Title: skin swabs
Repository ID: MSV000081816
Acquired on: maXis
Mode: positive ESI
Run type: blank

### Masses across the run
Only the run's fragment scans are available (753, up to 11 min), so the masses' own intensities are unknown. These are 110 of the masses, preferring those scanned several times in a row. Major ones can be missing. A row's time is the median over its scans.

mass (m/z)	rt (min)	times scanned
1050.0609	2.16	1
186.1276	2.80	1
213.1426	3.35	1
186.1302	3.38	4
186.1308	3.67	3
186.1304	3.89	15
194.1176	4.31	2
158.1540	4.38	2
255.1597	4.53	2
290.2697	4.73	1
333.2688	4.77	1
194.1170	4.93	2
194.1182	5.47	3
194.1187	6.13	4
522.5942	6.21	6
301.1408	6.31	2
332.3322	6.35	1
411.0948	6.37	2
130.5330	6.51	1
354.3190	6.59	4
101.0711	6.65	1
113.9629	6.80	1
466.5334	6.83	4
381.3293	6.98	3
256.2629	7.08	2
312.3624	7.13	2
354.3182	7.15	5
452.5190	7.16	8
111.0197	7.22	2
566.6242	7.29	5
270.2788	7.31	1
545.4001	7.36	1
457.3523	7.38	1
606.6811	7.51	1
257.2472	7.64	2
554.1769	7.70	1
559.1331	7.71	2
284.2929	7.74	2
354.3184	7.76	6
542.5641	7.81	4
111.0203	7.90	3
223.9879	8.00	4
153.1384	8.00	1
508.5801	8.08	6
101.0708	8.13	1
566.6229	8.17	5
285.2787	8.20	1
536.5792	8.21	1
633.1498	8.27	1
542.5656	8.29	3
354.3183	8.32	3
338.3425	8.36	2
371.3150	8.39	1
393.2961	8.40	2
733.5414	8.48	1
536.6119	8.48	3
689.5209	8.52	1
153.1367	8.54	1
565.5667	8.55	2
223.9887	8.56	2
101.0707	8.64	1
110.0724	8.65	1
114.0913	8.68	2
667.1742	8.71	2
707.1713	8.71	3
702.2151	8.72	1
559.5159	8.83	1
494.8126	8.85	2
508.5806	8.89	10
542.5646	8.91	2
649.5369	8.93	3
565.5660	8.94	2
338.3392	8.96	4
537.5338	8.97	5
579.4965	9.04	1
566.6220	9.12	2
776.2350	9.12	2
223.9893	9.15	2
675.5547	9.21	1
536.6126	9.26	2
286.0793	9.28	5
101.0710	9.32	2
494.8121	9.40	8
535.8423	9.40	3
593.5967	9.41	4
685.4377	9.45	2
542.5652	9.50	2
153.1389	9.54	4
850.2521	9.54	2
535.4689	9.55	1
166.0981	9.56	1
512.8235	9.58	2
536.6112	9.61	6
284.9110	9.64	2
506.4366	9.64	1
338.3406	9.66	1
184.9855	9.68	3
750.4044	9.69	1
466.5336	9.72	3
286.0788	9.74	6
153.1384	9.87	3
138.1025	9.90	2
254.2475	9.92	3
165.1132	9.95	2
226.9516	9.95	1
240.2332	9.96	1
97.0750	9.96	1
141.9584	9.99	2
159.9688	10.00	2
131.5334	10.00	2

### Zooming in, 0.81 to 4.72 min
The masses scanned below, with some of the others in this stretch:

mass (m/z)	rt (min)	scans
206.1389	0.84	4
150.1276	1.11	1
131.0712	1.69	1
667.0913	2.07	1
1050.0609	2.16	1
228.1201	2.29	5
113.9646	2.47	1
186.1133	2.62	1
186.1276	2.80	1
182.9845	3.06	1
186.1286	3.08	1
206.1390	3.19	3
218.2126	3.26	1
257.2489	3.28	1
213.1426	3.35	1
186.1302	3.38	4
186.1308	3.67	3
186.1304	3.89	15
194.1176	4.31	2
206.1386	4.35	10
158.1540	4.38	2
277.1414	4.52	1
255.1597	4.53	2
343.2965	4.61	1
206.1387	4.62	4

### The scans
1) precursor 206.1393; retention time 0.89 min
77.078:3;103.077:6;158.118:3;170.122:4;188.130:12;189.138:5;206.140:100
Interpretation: The ion is C9H20NO4+.
Candidates for C9H19NO4 [M+H]+, with the chance of each:
  Dexpanthenol, CC(C)(CO)C(O)C(=O)NCCCO 7%
  2-(hydroxymethyl)-6-propylpiperidine-3,4,5-triol, CCCC1NC(CO)C(O)C(O)C1O 5%
  other 88%
Peak assignments:
  103.077 C5H11O2+ (C4H9NO2 lost)
  158.118 C8H16NO2+ (CH4O2 lost)
  188.130 C9H18NO3+ (H2O lost)
  206.140 C9H20NO4+ (precursor)

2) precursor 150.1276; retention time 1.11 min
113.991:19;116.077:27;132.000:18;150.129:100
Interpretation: The ion is C10H16N+. This scan alone may not settle the call.

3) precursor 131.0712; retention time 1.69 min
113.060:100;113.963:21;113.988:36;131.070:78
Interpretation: Best ion formula, uncertain: C6H11O3+.
Candidates for C6H10O3 [M+H]+, with the chance of each:
  Mevalolactone, CC1(O)CCOC(=O)C1 26%
  other 74%
Peak assignments:
  113.060 C6H9O2+ (H2O lost)
  131.070 C6H11O3+ (precursor)

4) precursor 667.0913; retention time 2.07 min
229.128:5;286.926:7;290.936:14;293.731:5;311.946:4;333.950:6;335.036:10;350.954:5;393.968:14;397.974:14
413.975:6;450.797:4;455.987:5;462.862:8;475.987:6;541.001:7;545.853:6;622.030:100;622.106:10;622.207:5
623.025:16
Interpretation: Precursor loses C2H7N to 622.030.

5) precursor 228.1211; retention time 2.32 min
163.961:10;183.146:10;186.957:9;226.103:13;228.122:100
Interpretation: The ion is C9H19NNaO4+. Another ion of the same compound would help confirm this.

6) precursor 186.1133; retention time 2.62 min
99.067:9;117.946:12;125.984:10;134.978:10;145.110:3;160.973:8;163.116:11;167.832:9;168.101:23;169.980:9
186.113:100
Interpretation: Best ion formula, uncertain: C9H16NO3+.

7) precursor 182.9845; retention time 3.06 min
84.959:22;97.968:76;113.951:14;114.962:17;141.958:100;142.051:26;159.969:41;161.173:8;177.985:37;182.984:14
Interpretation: Likely iron adduct ion: FeC5H7N2O2+.

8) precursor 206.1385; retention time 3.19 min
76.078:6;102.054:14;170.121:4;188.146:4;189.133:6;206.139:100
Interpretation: Ion C9H20NO4+, likely [M+H]+ of C9H19NO4; structure open.

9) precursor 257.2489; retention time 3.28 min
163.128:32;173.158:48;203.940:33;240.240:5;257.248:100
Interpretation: Best ion formula, uncertain: C16H33O2+. This scan alone may not settle the call.

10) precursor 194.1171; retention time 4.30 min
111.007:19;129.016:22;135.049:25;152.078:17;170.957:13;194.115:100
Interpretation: Best ion formula, uncertain: C11H16NO2+. This scan alone may not settle the call.

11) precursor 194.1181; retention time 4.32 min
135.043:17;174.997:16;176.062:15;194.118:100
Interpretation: Best ion formula, uncertain: C11H16NO2+.

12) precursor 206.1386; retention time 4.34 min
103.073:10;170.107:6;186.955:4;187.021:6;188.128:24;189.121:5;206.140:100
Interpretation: Best ion formula, uncertain: C9H20NO4+.

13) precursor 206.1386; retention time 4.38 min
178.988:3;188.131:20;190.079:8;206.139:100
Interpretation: The ion is C9H20NO4+. This scan alone may not settle the call.

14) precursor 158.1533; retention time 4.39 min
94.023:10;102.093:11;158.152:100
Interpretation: The ion is C9H20NO+. This scan alone may not settle the call.

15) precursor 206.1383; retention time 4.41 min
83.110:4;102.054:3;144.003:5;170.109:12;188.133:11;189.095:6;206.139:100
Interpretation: Best ion formula, uncertain: C9H20NO4+. This scan alone may not settle the call.

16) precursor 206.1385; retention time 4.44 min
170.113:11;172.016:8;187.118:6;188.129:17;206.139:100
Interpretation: Ion C9H20NO4+, likely [M+H]+ of C9H19NO4; structure open.
Candidates for C9H19NO4 [M+H]+, with the chance of each:
  Dexpanthenol, CC(C)(CO)C(O)C(=O)NCCCO 26%
  2-propylazepane-3,4,5,6-tetrol, CCCC1NCC(O)C(O)C(O)C1O 6%
  CCCC(O)C1NC(CO)C(O)C1O 4%
  other 64%
Peak assignments:
  188.129 C9H18NO3+ (H2O lost)
  206.139 C9H20NO4+ (precursor)

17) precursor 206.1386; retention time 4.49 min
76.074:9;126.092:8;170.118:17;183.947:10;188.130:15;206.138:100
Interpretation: Ion C9H20NO4+, likely [M+H]+ of C9H19NO4; structure open.
Candidates for C9H19NO4 [M+H]+, with the chance of each:
  Dexpanthenol, CC(C)(CO)C(O)C(=O)NCCCO 26%
  other 74%
Peak assignments:
  126.092 C7H12NO+
  170.118 C9H16NO2+ (2 H2O lost)
  188.130 C9H18NO3+ (H2O lost)
  206.138 C9H20NO4+ (precursor)

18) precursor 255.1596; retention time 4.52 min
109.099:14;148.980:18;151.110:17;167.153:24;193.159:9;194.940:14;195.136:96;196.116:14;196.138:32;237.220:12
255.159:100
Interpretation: Ion C14H23O4+, likely [M+H]+ of C14H22O4; structure open. This scan alone may not settle the call.
Peak assignments:
  109.099 C8H13+ (C6H10O4 lost)
  151.110 C10H15O+ (C4H8O3 lost)
  193.159 C13H21O+ (CH2O3 lost)
  195.136 C12H19O2+ (C2H4O2 lost)
  255.159 C14H23O4+ (precursor)

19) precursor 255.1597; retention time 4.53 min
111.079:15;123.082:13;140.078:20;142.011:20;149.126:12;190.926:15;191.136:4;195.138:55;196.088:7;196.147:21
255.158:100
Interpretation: Ion C14H23O4+, likely [M+H]+ of C14H22O4; structure open. This scan alone may not settle the call.
Peak assignments:
  111.079 C7H11O+ (C7H12O3 lost)
  123.082 C8H11O+ (C6H12O3 lost)
  195.138 C12H19O2+ (C2H4O2 lost)
  255.158 C14H23O4+ (precursor)

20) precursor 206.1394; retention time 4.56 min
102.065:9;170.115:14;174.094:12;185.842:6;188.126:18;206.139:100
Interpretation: The ion is C9H20NO4+. This scan alone may not settle the call.

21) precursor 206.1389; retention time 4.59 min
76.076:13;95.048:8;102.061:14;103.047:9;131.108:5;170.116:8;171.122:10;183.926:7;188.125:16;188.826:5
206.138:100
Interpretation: The ion is C9H20NO4+.

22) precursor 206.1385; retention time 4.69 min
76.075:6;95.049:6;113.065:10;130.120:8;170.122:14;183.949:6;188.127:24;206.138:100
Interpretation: [M+H]+ of C9H19NO4; best candidate, uncertain: Dexpanthenol, CC(C)(CO)C(O)C(=O)NCCCO.

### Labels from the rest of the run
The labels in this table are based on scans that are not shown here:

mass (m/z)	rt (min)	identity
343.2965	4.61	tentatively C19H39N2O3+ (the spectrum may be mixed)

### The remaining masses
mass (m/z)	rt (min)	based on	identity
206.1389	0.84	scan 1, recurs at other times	C9H20NO4+ (perhaps background, or a peak's tail)
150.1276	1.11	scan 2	probably C10H16N+
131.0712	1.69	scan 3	tentatively C6H11O3+
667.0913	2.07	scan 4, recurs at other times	no label (perhaps background, or a peak's tail)
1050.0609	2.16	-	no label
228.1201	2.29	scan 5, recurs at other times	probably C9H19NNaO4+ (perhaps background, or a peak's tail)
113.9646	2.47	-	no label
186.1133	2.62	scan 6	tentatively C9H16NO3+
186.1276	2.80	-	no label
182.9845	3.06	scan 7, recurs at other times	probably an iron adduct ion (perhaps background, or a peak's tail)
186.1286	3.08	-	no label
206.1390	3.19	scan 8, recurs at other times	probably C9H19NO4 [M+H]+ (perhaps background, or a peak's tail)
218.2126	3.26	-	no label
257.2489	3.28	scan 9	tentatively C16H33O2+
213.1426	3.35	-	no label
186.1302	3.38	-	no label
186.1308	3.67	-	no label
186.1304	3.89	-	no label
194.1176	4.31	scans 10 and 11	tentatively C11H16NO2+
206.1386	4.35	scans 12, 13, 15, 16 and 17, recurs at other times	probably C9H19NO4 [M+H]+ (perhaps background, or a peak's tail)
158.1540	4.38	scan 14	probably C9H20NO+
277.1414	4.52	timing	probably [M+Na]+ of the molecule that gives 255.1597 (C14H22O4)
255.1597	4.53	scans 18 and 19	probably C14H22O4 [M+H]+
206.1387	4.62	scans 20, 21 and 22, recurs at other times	tentatively Dexpanthenol, C9H19NO4 [M+H]+ (perhaps background, or a peak's tail)

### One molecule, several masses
- At 4.53 min, 2 masses probably come from one molecule, C14H22O4: 255.1597 [M+H]+ and 277.1414 [M+Na]+.